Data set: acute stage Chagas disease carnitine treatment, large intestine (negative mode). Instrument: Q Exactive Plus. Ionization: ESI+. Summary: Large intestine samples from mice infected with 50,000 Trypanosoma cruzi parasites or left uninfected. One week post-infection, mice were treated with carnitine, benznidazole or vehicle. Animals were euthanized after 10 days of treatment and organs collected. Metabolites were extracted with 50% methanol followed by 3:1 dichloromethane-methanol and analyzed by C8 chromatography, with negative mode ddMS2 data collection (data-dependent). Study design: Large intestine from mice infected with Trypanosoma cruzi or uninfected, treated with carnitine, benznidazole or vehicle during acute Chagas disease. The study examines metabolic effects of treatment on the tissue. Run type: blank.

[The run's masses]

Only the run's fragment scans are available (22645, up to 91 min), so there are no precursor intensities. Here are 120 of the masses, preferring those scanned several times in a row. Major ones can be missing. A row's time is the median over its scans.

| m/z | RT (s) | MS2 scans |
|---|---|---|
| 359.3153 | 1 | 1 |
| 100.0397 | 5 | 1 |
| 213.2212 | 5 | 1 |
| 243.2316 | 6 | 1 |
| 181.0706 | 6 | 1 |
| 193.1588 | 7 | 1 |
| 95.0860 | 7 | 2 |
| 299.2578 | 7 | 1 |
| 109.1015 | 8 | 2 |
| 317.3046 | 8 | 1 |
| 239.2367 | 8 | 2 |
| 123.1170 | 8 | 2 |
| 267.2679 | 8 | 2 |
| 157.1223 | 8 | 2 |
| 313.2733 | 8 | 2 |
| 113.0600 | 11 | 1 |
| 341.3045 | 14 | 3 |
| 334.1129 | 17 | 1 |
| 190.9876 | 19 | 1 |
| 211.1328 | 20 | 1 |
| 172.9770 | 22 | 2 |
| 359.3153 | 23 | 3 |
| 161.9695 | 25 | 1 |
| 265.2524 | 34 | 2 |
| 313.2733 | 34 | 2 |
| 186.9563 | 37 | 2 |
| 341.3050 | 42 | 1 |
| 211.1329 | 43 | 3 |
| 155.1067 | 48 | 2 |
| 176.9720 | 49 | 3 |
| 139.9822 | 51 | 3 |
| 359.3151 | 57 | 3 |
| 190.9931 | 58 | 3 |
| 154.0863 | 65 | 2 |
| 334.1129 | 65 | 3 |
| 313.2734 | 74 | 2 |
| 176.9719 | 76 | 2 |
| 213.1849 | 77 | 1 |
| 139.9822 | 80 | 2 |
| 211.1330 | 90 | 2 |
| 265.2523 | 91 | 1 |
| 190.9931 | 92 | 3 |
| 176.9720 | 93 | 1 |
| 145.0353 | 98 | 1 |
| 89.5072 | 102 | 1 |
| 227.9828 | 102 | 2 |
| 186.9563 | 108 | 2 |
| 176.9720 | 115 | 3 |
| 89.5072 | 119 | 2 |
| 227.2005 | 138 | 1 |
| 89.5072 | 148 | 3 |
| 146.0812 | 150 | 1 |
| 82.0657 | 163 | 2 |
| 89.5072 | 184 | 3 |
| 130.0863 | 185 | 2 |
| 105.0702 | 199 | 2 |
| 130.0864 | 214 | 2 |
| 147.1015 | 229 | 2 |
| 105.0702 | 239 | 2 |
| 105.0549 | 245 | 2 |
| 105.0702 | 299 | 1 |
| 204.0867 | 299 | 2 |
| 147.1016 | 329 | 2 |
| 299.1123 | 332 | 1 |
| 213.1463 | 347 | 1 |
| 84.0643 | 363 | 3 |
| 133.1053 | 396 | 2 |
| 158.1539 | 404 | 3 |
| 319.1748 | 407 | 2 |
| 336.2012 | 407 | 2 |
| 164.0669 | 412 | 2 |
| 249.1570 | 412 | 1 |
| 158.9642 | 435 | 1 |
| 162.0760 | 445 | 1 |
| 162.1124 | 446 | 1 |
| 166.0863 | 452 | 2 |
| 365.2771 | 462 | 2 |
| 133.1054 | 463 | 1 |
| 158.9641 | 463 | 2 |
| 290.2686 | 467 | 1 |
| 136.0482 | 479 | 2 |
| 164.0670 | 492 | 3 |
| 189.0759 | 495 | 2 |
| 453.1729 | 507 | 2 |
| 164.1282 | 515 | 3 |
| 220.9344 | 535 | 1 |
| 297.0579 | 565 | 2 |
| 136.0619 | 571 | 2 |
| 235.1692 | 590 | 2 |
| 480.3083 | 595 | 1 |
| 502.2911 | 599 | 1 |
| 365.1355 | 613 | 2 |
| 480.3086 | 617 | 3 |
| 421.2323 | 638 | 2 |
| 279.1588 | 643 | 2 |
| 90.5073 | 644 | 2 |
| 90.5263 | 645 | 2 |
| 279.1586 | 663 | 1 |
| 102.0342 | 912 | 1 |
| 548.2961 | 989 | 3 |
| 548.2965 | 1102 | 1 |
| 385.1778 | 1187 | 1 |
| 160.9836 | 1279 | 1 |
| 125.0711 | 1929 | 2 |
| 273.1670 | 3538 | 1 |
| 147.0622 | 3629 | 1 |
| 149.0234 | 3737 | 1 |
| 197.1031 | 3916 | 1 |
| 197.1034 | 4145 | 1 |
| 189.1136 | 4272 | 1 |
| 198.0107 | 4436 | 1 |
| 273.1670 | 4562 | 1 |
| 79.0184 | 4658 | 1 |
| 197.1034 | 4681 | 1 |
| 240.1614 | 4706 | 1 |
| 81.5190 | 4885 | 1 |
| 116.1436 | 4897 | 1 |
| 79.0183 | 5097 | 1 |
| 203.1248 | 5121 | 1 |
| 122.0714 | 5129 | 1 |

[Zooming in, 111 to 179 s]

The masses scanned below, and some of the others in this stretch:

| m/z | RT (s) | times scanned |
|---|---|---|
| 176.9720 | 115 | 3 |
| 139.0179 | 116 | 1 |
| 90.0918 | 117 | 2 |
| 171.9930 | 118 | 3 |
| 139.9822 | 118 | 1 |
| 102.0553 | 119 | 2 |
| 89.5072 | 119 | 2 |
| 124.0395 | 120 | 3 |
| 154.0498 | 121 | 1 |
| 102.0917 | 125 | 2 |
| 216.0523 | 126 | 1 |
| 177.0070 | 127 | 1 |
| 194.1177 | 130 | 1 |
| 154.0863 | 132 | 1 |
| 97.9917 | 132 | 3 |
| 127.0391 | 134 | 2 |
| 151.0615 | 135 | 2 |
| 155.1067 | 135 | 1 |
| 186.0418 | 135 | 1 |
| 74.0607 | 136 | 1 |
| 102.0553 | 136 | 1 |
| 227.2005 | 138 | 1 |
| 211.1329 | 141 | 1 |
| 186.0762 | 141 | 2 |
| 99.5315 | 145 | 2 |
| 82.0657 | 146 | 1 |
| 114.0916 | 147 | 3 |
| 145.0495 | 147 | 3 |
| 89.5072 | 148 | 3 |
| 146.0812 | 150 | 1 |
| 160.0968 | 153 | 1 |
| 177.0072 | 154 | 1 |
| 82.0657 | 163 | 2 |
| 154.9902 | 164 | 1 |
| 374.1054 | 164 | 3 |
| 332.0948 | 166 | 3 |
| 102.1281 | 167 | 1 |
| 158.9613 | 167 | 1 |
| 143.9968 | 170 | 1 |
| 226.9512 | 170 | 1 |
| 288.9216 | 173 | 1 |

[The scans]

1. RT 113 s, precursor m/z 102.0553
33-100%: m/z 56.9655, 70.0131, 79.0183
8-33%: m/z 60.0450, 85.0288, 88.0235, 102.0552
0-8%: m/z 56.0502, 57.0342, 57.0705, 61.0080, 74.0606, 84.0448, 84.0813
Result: Best ion formula, uncertain: C4H8NO2+. Some main peaks are unassigned, so the spectrum may be mixed.

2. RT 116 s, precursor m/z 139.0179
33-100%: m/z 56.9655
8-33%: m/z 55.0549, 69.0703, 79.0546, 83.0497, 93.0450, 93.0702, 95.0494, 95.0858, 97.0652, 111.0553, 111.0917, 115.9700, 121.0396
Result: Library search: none. No formula scored well.

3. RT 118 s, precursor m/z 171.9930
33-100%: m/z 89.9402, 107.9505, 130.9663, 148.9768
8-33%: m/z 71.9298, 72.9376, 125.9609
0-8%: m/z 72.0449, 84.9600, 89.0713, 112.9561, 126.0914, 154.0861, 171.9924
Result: Likely inorganic or metal-containing ion. (p = 0.80)

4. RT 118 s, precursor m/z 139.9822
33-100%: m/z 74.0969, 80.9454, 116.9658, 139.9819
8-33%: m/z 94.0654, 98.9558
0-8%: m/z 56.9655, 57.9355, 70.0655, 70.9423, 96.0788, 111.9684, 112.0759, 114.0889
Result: Likely inorganic or metal-containing ion. (p = 0.80)

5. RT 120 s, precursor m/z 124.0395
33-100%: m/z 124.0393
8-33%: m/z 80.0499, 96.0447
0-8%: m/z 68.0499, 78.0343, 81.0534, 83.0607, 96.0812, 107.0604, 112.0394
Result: [M+H]+ of C6H5NO2; probably nicotinic acid, O=C(O)c1cccnc1 or a near isomer. (p = 0.74). Likely class: Pyridines and derivatives.
Possible structures for C6H5NO2 [M+H]+ (probability): nicotinic acid, O=C(O)c1cccnc1 0.37 | Isonicotinic acid, O=C(O)c1ccncc1 0.07 | 1,4-dihydrofuro[3,4-b]pyrrol-6-one, O=C1OCc2cc[nH]c21 0.03 | something else 0.53
Peaks: 68.0499: C4H6N+ | 78.0343: C5H4N+ | 80.0499: C5H6N+ | 96.0447: C5H6NO+ | 124.0393: C6H6NO2+ (precursor)

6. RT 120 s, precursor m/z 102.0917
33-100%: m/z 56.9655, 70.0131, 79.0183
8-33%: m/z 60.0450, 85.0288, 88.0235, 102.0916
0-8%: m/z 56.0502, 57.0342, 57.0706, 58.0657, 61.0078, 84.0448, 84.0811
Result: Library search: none. No formula scored well. Mass differences fit C3H6 to 60.0450.

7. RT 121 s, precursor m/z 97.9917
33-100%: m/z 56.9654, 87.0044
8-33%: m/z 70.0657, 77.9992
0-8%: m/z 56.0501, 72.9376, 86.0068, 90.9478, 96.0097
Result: Likely magnesium adduct ion: MgC2H4NS+. (p = 0.91)

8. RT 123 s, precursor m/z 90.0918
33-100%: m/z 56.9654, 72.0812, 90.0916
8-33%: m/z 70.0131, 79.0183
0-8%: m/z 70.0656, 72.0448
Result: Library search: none. No formula scored well. Mass differences fit H2O to 72.0812. Fragments with one fitting formula: 72.0812 C4H10N+.

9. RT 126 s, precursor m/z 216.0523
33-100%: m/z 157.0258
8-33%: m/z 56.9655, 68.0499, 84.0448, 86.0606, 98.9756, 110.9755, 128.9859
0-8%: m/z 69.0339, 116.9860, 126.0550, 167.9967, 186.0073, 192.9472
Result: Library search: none. No formula scored well. Fragments with one fitting formula: 126.0550 C6H8NO2+, 84.0448 C4H6NO+, 68.0499 C4H6N+.

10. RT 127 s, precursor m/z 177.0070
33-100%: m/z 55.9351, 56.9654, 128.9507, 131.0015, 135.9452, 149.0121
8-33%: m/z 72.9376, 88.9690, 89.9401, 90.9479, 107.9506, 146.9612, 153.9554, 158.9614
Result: Likely inorganic or metal-containing ion. (p = 0.80)

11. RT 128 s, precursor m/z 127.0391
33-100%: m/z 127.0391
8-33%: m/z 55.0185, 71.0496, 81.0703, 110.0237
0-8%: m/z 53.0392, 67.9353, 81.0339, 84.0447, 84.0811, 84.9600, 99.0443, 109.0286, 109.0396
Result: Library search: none. No formula scored well. Mass differences fit H2O to 109.0286, CO to 99.0443, CH2O2 to 81.0339, C2H2O3 to 53.0392. Fragments with one fitting formula: 109.0286 C6H5O2+, 99.0443 C5H7O2+, 81.0339 C5H5O+, 71.0496 C4H7O+.

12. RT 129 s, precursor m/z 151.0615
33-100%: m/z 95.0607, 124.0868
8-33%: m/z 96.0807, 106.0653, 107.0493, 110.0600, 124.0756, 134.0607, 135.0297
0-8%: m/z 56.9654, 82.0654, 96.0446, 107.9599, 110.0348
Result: Best ion formula, uncertain: C6H7N4O+.

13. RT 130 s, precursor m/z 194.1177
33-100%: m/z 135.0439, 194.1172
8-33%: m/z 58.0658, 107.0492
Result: Tentatively (4-carboxyphenyl)methyl-trimethylazanium, C[N+](C)(C)Cc1ccc(C(=O)O)cc1 (C11H16NO2, [M]+). (p = 0.58).
Possible structures for C11H16NO2 [M]+ (probability): (4-carboxyphenyl)methyl-trimethylazanium, C[N+](C)(C)Cc1ccc(C(=O)O)cc1 0.58 | (3-carboxyphenyl)methyl-trimethylazanium, C[N+](C)(C)Cc1cccc(C(=O)O)c1 0.06 | something else 0.36
Peaks: 58.0658: C3H8N+ | 107.0492: C7H7O+ | 135.0439: C8H7O2+ | 194.1172: C11H16NO2+ (precursor)

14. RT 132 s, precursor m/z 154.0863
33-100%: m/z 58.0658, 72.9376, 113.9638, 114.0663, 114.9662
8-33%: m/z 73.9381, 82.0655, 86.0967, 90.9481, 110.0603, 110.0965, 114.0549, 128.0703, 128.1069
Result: Best ion formula, uncertain: C8H12NO2+. This spectrum alone may not be enough to confirm it.

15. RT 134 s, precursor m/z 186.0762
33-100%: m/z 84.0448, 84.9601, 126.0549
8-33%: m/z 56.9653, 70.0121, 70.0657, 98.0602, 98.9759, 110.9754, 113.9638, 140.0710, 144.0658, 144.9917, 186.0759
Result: Composition C8H12NO4+; not identified further.

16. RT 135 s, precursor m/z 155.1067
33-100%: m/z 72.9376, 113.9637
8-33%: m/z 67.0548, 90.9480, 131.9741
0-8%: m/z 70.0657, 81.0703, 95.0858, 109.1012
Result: Ion C9H15O2+, likely [M+H]+ of C9H14O2; structure open. Some main peaks are unassigned, so the spectrum may be mixed.

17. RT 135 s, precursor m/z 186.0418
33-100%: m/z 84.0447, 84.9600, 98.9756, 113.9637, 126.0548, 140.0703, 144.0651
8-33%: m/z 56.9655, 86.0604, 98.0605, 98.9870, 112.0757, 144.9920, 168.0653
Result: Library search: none. No formula scored well. Fragments with one fitting formula: 98.0605 C5H8NO+, 84.0447 C4H6NO+. Commonly read as 84.0447 (glutamate or glutamine fragment), though other structures fit.

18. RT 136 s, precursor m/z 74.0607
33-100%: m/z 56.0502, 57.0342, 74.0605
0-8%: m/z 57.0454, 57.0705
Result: Best ion formula, uncertain: C3H8NO+. (p = 0.89).
Possible structures for C3H7NO [M+H]+ (probability): 2-aminoprop-2-en-1-ol, C=C(N)CO 0.15 | N-Methylacetamide, CNC(C)=O 0.11 | Propanamide, CCC(N)=O 0.09 | 3-aminoprop-2-en-1-ol, NC=CCO 0.08 | Aminoacetone, CC(=O)CN 0.07 | something else 0.50
Peaks: 56.0502: C3H6N+ | 57.0342: C3H5O+ | 74.0605: C3H8NO+ (precursor)

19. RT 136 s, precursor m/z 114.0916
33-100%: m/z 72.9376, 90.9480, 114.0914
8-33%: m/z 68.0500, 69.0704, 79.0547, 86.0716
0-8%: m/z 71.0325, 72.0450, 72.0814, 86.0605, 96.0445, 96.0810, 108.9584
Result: Ion C6H12NO+, likely [M+H]+ of C6H11NO; structure open.

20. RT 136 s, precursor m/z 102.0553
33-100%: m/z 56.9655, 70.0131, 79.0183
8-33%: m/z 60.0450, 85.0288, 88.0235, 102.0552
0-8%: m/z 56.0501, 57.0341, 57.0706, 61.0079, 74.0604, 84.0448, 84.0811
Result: Best ion formula, uncertain: C4H8NO2+. Some main peaks are unassigned, so the spectrum may be mixed.

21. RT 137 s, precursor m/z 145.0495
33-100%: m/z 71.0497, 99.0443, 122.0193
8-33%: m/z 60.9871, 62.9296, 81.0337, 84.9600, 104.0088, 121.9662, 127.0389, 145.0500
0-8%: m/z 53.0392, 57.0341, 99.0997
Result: Composition C6H9O4+; not identified further. Some main peaks are unassigned, so the spectrum may be mixed.

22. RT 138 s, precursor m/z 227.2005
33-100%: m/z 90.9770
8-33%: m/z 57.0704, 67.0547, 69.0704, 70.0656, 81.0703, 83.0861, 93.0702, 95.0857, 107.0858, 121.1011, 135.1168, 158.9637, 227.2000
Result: Composition C14H27O2+; not identified further. (p = 1.00).
Peaks: 57.0704: C4H9+ | 67.0547: C5H7+ | 69.0704: C5H9+ | 81.0703: C6H9+ | 83.0861: C6H11+ | 93.0702: C7H9+ | 95.0857: C7H11+ | 107.0858: C8H11+ | 121.1011: C9H13+ | 227.2000: C14H27O2+ (precursor)

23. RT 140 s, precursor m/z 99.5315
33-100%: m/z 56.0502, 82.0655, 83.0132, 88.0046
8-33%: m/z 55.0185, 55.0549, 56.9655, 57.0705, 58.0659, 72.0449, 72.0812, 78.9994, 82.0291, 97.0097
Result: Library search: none. No formula scored well.

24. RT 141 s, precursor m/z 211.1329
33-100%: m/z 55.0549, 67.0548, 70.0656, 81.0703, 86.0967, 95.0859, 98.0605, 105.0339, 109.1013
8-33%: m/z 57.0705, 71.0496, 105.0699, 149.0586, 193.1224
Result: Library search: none. No formula scored well. Mass differences fit H2O to 193.1224. Fragments with one fitting formula: 109.1013 C8H13+, 105.0699 C8H9+, 95.0859 C7H11+, 86.0967 C5H12N+, 81.0703 C6H9+, 71.0496 C4H7O+. Commonly read as 86.0967 (leucine or isoleucine immonium), though other structures fit.

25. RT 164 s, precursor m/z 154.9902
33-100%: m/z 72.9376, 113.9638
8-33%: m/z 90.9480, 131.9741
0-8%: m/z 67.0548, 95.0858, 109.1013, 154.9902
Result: Likely inorganic or metal-containing ion. (p = 0.80)

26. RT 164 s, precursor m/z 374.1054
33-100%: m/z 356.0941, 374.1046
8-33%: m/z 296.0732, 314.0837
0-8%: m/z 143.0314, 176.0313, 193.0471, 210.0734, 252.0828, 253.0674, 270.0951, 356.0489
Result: Ion C13H21NNaO10+, likely [M+Na]+ of C13H21NO10; structure open.

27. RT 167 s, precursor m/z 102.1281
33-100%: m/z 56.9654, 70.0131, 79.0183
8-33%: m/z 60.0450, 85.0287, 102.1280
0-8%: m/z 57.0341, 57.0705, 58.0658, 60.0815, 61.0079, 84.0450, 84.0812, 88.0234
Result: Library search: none. No formula scored well.

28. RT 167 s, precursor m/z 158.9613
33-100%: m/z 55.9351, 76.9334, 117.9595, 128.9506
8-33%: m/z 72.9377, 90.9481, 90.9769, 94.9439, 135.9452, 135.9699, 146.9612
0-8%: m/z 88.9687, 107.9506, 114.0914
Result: Likely salt cluster ion. (p = 0.80)

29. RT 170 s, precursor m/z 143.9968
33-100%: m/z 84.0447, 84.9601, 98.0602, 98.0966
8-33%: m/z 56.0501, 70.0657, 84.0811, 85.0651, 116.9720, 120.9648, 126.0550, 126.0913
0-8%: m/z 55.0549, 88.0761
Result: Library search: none. No formula scored well.

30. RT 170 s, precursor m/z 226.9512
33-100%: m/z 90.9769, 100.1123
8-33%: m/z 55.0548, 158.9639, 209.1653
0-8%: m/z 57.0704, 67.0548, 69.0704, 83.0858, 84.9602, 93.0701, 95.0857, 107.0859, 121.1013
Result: Likely salt cluster ion. (p = 0.97)

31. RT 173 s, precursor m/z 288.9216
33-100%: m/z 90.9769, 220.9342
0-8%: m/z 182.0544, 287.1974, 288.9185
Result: Likely inorganic or metal-containing ion. (p = 0.65)

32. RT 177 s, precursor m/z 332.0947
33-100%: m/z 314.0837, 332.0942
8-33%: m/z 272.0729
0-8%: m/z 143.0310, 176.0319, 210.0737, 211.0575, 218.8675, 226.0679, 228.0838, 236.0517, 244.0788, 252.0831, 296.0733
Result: Tentatively N-acetylneuraminate, CC(=O)NC1C(O)CC(O)(C(=O)O)OC1C(O)C(O)CO (C11H19NO9, [M+Na]+). (p = 0.67). Likely class: Organooxygen compounds.
Possible structures for C11H19NO9 [M+Na]+ (probability): N-acetylneuraminate, CC(=O)NC1C(O)CC(O)(C(=O)O)OC1C(O)C(O)CO 0.67 | CC(=O)NC1CC(O)(C(=O)O)OC(C(O)C(O)CO)C1O 0.03 | something else 0.30
Peaks: 143.0310: C4H8NaO4+ | 210.0737: C8H13NNaO4+ | 211.0575: C8H12NaO5+ | 226.0679: C8H13NNaO5+ | 228.0838: C8H15NNaO5+ | 244.0788: C8H15NNaO6+ | 314.0837: C11H17NNaO8+ | 332.0942: C11H19NNaO9+ (precursor)

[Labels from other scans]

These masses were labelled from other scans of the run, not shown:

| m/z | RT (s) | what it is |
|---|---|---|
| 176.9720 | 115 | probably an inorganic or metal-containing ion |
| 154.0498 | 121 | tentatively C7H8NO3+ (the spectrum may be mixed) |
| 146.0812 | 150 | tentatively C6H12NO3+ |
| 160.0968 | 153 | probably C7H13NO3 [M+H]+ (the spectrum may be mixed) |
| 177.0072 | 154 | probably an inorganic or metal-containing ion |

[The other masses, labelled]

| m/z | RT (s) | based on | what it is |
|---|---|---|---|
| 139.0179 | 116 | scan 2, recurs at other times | no label (perhaps background, or a peak's tail) |
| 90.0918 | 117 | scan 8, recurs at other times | no label (perhaps background, or a peak's tail) |
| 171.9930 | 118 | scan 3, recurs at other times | probably an inorganic or metal-containing ion (perhaps background, or a peak's tail) |
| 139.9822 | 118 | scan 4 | probably an inorganic or metal-containing ion |
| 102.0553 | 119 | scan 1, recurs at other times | tentatively C4H8NO2+ (the spectrum may be mixed) (perhaps background, or a peak's tail) |
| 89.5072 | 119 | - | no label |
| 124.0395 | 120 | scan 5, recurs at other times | likely nicotinic acid or an isomer, C6H5NO2 [M+H]+ (perhaps background, or a peak's tail) |
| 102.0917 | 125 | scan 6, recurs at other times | no label (perhaps background, or a peak's tail) |
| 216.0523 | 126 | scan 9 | no label |
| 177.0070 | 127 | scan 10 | probably an inorganic or metal-containing ion |
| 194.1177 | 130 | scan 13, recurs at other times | tentatively (4-carboxyphenyl)methyl-trimethylazanium, C11H16NO2 [M]+, usually a lab contaminant (perhaps background, or a peak's tail) |
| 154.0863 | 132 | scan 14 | tentatively C8H12NO2+ |
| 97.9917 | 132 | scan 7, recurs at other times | probably a magnesium adduct ion (perhaps background, or a peak's tail) |
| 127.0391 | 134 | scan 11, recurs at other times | no label (perhaps background, or a peak's tail) |
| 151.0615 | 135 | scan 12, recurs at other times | tentatively C6H7N4O+ (perhaps background, or a peak's tail) |
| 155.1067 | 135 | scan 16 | probably C9H14O2 [M+H]+ (the spectrum may be mixed) |
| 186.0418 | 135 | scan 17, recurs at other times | no label (perhaps background, or a peak's tail) |
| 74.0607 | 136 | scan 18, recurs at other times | tentatively C3H8NO+ (perhaps background, or a peak's tail) |
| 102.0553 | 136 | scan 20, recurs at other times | tentatively C4H8NO2+ (the spectrum may be mixed) (perhaps background, or a peak's tail) |
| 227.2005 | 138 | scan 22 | C14H27O2+ |
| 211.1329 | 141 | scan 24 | no label |
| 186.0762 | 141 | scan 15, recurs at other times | probably C8H12NO4+ (perhaps background, or a peak's tail) |
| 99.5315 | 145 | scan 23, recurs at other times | no label (perhaps background, or a peak's tail) |
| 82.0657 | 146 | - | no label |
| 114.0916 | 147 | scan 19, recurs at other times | probably C6H11NO [M+H]+ (perhaps background, or a peak's tail) |
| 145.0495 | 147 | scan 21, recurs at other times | probably C6H9O4+ (the spectrum may be mixed) (perhaps background, or a peak's tail) |
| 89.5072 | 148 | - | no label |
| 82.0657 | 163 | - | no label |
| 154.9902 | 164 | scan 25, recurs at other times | probably an inorganic or metal-containing ion (perhaps background, or a peak's tail) |
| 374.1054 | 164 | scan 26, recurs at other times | probably C13H21NO10 [M+Na]+ (perhaps background, or a peak's tail) |
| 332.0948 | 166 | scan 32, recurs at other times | tentatively N-acetylneuraminate, C11H19NO9 [M+Na]+ (perhaps background, or a peak's tail) |
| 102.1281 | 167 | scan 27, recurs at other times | no label (perhaps background, or a peak's tail) |
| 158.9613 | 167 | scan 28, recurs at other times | probably a salt cluster ion (perhaps background, or a peak's tail) |
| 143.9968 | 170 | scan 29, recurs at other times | no label (perhaps background, or a peak's tail) |
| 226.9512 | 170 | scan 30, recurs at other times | probably a salt cluster ion (perhaps background, or a peak's tail) |
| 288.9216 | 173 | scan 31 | probably an inorganic or metal-containing ion |